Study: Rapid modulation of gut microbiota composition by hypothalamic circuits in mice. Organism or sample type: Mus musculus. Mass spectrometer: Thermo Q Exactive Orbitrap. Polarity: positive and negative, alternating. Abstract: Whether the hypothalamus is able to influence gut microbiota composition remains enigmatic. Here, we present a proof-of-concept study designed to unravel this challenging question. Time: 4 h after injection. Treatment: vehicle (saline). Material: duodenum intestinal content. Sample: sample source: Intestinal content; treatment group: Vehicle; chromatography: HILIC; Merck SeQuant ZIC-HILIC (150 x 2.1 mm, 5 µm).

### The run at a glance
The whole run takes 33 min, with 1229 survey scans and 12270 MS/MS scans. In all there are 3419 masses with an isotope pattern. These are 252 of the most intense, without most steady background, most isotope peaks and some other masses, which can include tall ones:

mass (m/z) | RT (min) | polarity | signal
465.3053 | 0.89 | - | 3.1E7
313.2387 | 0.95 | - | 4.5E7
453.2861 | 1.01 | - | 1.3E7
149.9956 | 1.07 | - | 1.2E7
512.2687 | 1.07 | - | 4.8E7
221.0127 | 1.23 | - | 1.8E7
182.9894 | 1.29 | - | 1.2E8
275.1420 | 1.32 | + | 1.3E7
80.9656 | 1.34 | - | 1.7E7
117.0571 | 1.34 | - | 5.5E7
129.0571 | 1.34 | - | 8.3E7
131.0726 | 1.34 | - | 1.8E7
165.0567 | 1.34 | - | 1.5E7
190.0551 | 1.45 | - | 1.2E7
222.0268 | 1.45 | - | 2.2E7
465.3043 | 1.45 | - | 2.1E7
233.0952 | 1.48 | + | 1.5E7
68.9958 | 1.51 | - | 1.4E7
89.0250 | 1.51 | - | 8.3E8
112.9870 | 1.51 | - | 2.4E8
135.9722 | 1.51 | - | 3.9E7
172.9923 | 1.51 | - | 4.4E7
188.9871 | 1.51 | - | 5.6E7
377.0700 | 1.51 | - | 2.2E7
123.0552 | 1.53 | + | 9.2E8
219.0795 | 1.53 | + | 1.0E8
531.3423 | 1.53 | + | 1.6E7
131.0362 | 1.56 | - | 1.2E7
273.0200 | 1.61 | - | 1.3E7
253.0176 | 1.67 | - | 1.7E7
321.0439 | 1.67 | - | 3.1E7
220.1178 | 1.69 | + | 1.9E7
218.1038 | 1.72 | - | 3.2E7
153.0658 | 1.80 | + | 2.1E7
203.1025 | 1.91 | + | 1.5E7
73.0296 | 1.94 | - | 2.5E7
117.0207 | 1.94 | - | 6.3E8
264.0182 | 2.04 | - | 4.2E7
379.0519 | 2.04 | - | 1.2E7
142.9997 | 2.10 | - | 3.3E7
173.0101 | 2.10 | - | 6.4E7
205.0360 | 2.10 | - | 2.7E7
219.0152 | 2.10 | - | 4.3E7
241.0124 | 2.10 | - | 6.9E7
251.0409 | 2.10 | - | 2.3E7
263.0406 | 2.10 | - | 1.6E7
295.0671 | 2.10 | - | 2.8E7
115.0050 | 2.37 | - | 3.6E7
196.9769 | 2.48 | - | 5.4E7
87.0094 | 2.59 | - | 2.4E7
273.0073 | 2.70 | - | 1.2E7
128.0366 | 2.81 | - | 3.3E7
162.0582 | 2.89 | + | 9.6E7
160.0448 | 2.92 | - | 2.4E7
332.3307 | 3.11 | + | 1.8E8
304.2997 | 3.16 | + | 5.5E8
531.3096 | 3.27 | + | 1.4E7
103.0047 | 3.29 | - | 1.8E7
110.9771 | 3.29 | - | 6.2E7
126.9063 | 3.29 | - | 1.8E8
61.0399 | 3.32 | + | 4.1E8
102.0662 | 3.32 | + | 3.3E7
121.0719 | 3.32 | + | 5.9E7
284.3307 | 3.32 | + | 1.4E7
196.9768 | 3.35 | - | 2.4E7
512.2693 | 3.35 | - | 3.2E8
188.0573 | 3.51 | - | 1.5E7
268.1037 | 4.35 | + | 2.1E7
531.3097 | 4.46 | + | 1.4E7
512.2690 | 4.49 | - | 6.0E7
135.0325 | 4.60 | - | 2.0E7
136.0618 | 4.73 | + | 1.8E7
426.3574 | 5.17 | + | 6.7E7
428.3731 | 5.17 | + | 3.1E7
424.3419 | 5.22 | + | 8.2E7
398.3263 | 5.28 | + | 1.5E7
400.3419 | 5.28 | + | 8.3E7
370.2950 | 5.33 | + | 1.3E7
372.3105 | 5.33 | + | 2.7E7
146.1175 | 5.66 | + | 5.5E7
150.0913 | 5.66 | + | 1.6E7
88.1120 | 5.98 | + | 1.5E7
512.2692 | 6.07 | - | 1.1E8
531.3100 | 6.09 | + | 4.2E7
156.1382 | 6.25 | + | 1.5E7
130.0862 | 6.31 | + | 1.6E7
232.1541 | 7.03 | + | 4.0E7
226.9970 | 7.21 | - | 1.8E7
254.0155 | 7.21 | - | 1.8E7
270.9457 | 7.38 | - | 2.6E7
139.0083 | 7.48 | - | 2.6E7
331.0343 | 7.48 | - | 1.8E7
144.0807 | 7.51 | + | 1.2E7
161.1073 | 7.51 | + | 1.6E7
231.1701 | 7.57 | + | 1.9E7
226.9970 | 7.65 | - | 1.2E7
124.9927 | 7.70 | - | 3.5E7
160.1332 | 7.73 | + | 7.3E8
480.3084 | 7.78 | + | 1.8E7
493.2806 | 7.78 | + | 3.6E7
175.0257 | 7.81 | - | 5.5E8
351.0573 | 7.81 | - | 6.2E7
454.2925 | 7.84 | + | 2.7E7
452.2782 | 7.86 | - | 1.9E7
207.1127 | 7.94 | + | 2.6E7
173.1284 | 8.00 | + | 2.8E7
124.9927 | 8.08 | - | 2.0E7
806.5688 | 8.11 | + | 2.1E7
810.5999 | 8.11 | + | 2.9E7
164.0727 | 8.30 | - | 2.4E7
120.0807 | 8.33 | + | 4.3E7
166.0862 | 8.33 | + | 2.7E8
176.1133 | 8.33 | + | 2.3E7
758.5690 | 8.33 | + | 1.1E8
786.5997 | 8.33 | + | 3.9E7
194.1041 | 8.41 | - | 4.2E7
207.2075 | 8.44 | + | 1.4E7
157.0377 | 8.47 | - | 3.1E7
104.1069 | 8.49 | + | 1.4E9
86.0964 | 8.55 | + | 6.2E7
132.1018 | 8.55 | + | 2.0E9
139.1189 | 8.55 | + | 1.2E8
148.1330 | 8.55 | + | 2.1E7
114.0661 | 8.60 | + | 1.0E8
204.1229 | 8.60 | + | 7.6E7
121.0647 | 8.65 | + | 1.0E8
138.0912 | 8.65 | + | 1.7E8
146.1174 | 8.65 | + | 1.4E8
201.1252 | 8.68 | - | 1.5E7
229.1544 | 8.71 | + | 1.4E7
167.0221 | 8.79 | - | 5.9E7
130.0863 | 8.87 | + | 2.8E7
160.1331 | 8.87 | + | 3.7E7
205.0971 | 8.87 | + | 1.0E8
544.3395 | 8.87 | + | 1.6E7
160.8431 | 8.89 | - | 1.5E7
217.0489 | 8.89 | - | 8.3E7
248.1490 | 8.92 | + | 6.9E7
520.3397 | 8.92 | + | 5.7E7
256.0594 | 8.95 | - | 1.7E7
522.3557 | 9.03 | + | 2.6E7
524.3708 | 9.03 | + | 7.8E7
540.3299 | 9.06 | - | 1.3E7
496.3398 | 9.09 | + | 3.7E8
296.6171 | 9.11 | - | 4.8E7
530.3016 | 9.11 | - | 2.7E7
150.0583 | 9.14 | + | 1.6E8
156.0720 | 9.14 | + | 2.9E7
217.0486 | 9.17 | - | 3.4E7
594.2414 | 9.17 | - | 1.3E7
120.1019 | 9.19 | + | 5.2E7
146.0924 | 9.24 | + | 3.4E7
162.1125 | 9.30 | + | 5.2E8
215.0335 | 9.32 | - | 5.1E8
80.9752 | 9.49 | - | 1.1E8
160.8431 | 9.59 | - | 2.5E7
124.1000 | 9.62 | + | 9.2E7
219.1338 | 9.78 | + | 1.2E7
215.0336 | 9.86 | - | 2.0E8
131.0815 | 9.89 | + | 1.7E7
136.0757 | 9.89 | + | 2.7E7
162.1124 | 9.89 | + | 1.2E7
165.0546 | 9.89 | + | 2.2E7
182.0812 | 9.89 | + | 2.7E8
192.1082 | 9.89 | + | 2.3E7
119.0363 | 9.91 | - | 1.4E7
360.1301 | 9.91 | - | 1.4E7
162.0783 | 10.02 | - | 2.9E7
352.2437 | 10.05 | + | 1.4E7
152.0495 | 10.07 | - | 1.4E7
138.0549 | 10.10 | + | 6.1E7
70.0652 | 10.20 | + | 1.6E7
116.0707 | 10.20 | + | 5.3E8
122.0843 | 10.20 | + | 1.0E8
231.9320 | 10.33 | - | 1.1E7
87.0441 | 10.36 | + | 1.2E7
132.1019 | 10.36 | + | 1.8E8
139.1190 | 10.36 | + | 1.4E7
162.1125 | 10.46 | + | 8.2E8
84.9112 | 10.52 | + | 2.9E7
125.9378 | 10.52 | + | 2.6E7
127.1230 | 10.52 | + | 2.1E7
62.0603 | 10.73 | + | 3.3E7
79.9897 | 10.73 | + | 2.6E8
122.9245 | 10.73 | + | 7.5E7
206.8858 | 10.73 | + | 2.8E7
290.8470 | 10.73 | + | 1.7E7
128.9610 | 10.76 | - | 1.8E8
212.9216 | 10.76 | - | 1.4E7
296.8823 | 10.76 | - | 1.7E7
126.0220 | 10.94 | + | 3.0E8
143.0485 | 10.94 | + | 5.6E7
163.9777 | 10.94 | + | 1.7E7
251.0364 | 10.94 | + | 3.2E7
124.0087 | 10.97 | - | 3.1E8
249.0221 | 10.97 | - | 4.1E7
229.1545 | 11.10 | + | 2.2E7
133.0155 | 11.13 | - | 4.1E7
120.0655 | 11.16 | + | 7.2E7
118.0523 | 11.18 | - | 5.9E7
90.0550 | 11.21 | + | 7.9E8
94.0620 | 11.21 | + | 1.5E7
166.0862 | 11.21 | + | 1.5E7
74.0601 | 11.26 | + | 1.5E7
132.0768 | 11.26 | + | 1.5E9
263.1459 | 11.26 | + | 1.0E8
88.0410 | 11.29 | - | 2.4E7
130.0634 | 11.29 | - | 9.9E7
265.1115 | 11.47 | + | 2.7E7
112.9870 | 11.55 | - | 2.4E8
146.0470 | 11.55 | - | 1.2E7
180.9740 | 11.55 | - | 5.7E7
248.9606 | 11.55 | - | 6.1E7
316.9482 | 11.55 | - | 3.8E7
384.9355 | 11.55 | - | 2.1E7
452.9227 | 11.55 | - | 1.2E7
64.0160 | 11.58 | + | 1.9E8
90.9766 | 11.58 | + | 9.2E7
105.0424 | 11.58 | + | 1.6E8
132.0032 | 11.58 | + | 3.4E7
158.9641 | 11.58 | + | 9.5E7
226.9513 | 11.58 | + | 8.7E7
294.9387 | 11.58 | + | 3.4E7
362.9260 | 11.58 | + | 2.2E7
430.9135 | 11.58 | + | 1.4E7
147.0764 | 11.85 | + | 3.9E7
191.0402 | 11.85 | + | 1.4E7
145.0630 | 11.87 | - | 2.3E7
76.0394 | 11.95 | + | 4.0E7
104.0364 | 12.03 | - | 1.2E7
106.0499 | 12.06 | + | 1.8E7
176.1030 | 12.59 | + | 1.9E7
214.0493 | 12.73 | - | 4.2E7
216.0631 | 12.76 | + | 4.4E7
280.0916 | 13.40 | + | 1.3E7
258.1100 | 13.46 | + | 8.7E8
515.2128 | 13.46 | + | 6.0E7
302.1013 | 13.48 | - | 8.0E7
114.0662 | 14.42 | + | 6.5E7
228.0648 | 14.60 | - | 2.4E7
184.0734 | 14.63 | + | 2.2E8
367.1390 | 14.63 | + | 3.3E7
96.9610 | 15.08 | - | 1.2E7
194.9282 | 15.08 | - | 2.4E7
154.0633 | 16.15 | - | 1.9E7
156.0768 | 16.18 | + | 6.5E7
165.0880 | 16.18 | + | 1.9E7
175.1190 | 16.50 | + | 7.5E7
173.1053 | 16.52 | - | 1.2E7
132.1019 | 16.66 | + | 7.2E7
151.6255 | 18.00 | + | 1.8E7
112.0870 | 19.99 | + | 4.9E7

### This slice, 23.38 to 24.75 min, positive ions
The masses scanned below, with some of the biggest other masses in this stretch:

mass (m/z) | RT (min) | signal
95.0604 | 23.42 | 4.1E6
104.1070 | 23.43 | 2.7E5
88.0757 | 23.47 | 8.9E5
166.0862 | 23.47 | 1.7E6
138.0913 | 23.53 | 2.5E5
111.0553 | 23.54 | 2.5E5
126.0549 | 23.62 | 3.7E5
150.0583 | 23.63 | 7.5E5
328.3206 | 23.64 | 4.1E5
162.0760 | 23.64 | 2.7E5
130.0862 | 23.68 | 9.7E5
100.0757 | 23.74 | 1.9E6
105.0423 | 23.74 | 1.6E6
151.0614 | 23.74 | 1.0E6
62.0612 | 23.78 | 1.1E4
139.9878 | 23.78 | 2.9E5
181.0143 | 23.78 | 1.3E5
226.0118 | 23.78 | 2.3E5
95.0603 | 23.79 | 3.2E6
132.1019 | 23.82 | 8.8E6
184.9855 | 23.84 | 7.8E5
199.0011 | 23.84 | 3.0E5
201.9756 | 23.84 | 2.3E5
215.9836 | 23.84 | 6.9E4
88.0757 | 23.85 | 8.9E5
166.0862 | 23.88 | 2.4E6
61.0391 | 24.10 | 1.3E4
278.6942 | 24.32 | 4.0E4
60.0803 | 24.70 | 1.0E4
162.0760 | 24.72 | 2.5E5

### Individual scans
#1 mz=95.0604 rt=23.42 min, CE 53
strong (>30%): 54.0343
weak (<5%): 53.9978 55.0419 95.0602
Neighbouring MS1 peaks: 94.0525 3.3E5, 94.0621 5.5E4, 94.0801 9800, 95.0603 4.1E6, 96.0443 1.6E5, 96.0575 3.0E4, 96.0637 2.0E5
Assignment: Ion formula C5H7N2+; adduct and structure open.

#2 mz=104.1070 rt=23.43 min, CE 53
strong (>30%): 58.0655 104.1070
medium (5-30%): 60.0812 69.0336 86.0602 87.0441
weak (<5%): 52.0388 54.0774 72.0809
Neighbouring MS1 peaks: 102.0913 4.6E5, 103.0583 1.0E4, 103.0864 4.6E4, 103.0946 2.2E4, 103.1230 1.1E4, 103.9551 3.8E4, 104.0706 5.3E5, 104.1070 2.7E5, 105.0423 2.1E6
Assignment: C5H14NO, seen as [M]+; assigned to Choline, C[N+](C)(C)CCO.
Structure candidates for C5H14NO [M]+, most likely first:
Choline, C[N+](C)(C)CCO, p=0.94
not listed, p=0.06

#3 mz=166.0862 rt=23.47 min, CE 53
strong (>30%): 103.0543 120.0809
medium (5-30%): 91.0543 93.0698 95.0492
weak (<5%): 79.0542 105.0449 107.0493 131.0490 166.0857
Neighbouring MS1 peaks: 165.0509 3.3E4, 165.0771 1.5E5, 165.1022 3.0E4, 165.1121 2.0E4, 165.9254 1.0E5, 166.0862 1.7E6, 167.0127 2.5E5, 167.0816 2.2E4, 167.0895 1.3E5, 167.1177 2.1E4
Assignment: [M+H]+, C9H11NO2, NC(Cc1ccccc1)C(=O)O, Phenylalanine [level 2]

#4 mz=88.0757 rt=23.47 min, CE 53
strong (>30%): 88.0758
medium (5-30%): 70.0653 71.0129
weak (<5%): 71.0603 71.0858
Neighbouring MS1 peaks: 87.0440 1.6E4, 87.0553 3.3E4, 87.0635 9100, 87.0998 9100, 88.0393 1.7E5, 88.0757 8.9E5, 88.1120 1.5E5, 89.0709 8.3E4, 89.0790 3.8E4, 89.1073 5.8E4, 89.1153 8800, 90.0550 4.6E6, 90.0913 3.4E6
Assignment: C4H10NO+; most likely C4H9NO as [M+H]+. No structure assigned.
Structure candidates for C4H9NO [M+H]+, most likely first:
2-(1-Aziridinyl)ethanol, OCCN1CC1, p=0.32
pyrrolidin-3-ol, OC1CCNC1, p=0.06
3-aminobutan-2-one, CC(=O)C(C)N, p=0.05
not listed, p=0.57

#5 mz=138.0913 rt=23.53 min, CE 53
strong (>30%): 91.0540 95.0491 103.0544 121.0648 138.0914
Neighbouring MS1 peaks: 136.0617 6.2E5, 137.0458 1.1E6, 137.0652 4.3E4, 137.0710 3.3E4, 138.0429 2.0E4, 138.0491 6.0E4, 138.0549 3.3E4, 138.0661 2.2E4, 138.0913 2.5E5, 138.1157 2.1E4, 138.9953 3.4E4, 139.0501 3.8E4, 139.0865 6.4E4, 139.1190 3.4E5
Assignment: Ion formula C8H12NO+; adduct and structure open.

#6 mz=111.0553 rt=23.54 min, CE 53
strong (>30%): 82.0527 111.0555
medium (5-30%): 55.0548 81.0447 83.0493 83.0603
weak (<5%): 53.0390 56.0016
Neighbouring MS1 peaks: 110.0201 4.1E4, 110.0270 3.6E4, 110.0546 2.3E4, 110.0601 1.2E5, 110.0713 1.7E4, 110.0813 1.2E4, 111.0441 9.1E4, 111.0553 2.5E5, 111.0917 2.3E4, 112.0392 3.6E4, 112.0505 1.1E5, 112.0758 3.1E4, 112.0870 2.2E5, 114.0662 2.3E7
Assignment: C5H7N2O+; most likely C5H6N2O as [M+H]+. No structure assigned.
Structure candidates for C5H6N2O [M+H]+, most likely first:
Imidazole-4-acetaldehyde, O=CCc1c[nH]cn1, p=0.38
2-(1H-imidazol-2-yl)ethenol, OC=Cc1ncc[nH]1, p=0.08
1,2-dihydropyrazine-2-carbaldehyde, O=CC1C=NC=CN1, p=0.05
not listed, p=0.49

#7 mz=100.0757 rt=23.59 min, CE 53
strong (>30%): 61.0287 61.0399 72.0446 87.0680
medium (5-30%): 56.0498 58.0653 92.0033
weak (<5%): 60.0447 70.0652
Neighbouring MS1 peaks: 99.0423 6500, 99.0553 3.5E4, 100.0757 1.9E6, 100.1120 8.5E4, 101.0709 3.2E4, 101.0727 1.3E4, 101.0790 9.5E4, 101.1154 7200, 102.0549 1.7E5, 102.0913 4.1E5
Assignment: Ion formula C5H10NO+; adduct and structure open.

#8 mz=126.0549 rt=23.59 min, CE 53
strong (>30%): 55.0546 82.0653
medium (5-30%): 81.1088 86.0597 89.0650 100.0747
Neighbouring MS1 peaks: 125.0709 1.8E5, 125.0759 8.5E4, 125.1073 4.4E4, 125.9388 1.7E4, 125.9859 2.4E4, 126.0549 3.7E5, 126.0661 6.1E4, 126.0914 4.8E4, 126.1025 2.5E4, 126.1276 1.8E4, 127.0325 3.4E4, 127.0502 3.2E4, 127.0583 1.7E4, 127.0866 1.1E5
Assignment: Assigned ions: 82.0653 C5H8N+, 55.0546 C4H7+. Ion formula C6H8NO2+; adduct and structure open.

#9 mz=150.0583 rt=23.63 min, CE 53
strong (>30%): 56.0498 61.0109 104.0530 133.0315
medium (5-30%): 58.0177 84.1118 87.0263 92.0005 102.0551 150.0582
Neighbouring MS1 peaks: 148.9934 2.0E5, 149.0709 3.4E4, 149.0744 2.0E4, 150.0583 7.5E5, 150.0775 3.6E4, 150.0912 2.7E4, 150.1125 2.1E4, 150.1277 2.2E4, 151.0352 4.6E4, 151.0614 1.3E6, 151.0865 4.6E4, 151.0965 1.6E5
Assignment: Neutral formula C5H11NO2S ([M+H]+); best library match Methionine, SMILES CSCCC(N)C(=O)O.

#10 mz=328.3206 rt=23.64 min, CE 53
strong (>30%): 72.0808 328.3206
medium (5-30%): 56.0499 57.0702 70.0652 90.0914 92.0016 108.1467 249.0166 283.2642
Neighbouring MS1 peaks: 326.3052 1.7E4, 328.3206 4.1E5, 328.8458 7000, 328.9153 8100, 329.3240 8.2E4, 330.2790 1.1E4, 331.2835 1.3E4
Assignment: C20H42NO2+; most likely C20H41NO2 as [M+H]+. No structure assigned.
Structure candidates for C20H41NO2 [M+H]+, most likely first:
2-(dimethylamino)ethyl hexadecanoate, CCCCCCCCCCCCCCCC(=O)OCCN(C)C, p=0.16
1-(dimethylamino)ethyl hexadecanoate, CCCCCCCCCCCCCCCC(=O)OC(C)N(C)C, p=0.09
not listed, p=0.75

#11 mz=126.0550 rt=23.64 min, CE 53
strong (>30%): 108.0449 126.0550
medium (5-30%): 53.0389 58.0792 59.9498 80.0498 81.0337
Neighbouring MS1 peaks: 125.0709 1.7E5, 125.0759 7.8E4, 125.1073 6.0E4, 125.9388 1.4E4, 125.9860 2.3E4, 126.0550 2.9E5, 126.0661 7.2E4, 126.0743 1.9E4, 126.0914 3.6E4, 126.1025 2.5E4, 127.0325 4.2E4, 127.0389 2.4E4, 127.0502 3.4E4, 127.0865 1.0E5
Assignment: C6H8NO2+; most likely C6H7NO2 as [M+H]+. No structure assigned.
Structure candidates for C6H7NO2 [M+H]+, most likely first:
4-Aminocatechol, Nc1ccc(O)c(O)c1, p=0.06
3-aminobenzene-1,2-diol, Nc1cccc(O)c1O, p=0.04
not listed, p=0.90

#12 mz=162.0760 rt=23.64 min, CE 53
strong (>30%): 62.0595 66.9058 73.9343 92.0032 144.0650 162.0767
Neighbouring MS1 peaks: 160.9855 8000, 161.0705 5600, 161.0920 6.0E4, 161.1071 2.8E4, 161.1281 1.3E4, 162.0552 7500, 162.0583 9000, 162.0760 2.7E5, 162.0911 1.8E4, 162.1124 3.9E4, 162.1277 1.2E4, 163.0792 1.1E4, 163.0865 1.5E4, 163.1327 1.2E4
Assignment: Losses from the precursor: H2O to 144.0650. C6H12NO4+; most likely C6H11NO4 as [M+H]+. No structure assigned.

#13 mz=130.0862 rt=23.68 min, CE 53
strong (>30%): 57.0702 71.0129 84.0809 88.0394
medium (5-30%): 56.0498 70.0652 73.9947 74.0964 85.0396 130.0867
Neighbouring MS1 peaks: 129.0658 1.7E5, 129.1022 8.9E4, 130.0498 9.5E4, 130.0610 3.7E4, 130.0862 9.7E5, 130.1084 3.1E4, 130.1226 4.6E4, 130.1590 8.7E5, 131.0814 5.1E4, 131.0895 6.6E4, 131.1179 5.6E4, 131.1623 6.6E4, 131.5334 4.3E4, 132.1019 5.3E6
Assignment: C6H12NO2+; most likely C6H11NO2 as [M+H]+. No structure assigned.
Structure candidates for C6H11NO2 [M+H]+, most likely first:
Pipecolic acid, O=C(O)C1CCCCN1, p=0.34
2-iminohexanoic acid, CCCCC(=N)C(=O)O, p=0.04
not listed, p=0.62

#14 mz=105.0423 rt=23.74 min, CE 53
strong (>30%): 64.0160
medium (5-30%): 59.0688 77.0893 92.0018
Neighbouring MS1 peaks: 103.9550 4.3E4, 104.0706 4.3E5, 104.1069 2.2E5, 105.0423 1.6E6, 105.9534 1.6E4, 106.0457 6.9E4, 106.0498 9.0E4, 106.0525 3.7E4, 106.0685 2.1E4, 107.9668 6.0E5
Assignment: Ion formula C4H6N2Na+; adduct and structure open. This ion alone may not settle the call.

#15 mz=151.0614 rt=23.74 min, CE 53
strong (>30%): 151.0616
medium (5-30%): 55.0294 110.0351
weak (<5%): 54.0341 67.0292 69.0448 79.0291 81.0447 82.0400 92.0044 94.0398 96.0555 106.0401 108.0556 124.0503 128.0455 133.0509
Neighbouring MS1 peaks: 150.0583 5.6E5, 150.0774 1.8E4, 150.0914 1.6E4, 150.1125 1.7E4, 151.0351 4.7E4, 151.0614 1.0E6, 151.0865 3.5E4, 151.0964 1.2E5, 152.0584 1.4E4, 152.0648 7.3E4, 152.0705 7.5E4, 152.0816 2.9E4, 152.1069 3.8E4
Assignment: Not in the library, but it fragments like Hypoxanthine (O=c1[nH]cnc2[nH]cnc12) offset by +14.0157 = +CH2. Likely C6H6N4O, observed as [M+H]+. Treat the relationship as a lead only.

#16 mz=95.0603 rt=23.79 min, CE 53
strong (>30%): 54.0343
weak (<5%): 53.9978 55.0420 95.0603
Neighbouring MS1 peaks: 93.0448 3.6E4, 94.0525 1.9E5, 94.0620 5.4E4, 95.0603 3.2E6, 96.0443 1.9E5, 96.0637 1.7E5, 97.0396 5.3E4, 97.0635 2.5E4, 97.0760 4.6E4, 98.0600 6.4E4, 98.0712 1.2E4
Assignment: Ion formula C5H7N2+; adduct and structure open.

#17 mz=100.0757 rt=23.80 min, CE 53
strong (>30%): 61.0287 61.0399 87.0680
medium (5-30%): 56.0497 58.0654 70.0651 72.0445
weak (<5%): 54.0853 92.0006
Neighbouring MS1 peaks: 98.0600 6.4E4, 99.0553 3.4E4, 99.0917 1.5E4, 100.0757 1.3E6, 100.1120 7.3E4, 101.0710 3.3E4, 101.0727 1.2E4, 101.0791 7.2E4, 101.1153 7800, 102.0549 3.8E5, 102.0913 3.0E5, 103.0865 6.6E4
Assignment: Ion formula C5H10NO+; adduct and structure open.

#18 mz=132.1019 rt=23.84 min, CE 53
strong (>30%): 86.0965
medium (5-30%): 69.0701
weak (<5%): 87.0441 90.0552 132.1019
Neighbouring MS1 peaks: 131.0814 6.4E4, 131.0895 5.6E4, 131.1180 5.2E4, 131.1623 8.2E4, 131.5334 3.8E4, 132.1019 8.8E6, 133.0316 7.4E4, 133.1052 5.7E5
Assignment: C6H14NO2+; most likely C6H13NO2 as [M+H]+. No structure assigned.
Structure candidates for C6H13NO2 [M+H]+, most likely first:
2-(propylamino)propanoic acid, CCCNC(C)C(=O)O, p=0.10
Leucine, CC(C)CC(N)C(=O)O, p=0.09
not listed, p=0.81

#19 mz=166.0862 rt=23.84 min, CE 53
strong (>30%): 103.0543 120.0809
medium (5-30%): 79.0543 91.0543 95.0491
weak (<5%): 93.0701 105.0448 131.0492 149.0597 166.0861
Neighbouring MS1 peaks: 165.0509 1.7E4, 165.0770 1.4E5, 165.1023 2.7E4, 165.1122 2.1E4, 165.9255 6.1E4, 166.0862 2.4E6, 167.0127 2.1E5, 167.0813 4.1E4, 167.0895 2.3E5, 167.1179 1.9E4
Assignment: Putatively Phenylalanine (C9H11NO2, [M+H]+): NC(Cc1ccccc1)C(=O)O

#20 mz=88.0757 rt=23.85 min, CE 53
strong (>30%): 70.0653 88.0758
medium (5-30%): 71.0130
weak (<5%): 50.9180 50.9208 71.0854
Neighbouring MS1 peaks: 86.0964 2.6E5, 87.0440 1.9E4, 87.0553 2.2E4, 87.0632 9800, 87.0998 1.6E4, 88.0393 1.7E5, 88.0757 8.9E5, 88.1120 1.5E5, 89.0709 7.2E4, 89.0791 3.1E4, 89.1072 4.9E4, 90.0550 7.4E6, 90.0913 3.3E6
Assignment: C4H10NO+; most likely C4H9NO as [M+H]+. No structure assigned.
Structure candidates for C4H9NO [M+H]+, most likely first:
2-(1-Aziridinyl)ethanol, OCCN1CC1, p=0.32
pyrrolidin-3-ol, OC1CCNC1, p=0.06
3-aminobutan-2-one, CC(=O)C(C)N, p=0.05
not listed, p=0.57

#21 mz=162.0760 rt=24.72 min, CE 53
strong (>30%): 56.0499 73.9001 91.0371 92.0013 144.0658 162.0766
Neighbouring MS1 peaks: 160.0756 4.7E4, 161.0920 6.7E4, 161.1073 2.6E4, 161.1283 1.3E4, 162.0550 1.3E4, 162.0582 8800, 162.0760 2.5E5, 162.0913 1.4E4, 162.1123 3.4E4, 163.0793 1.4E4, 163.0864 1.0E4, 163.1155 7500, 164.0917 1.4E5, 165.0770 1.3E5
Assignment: Losses from the precursor: H2O to 144.0658. Peaks explained: 144.0658 C6H10NO3+, 56.0499 C3H6N+. Tentative composition C6H12NO4+.

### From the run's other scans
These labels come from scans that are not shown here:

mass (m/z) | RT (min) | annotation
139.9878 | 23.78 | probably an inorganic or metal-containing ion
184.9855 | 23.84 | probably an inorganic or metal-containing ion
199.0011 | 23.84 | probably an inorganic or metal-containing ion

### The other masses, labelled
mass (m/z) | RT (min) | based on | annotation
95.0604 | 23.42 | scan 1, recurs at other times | C5H7N2+ (perhaps background, or a peak's tail)
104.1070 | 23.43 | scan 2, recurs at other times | Choline, C5H14NO [M]+ (perhaps background, or a peak's tail)
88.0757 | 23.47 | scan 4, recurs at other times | probably C4H9NO [M+H]+ (perhaps background, or a peak's tail)
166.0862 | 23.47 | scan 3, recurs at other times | putatively Phenylalanine, C9H11NO2 [M+H]+ (perhaps background, or a peak's tail)
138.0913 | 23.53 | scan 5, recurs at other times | C8H12NO+ (perhaps background, or a peak's tail)
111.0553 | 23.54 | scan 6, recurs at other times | probably C5H6N2O [M+H]+ (perhaps background, or a peak's tail)
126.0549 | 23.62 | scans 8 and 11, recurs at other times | probably C6H7NO2 [M+H]+ (perhaps background, or a peak's tail)
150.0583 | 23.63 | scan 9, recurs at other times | putatively Methionine, C5H11NO2S [M+H]+ (perhaps background, or a peak's tail)
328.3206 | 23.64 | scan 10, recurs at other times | probably C20H41NO2 [M+H]+ (perhaps background, or a peak's tail)
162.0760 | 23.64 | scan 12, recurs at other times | probably C6H11NO4 [M+H]+ (perhaps background, or a peak's tail)
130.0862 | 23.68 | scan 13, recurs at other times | probably C6H11NO2 [M+H]+ (perhaps background, or a peak's tail)
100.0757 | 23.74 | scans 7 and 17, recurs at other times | C5H10NO+ (perhaps background, or a peak's tail)
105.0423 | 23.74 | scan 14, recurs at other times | probably C4H6N2Na+ (perhaps background, or a peak's tail)
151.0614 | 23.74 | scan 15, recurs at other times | probably C6H6N4O [M+H]+ (perhaps background, or a peak's tail)
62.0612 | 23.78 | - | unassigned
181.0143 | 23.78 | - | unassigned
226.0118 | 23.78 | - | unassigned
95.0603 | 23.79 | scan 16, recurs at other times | C5H7N2+ (perhaps background, or a peak's tail)
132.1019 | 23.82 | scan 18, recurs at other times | probably C6H13NO2 [M+H]+ (perhaps background, or a peak's tail)
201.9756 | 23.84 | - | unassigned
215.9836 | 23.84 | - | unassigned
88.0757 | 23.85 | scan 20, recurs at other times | probably C4H9NO [M+H]+ (perhaps background, or a peak's tail)
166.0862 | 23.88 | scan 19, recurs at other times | putatively Phenylalanine, C9H11NO2 [M+H]+ (perhaps background, or a peak's tail)
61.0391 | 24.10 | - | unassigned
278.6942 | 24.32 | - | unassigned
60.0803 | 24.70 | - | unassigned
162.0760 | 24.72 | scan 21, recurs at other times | tentatively C6H12NO4+ (perhaps background, or a peak's tail)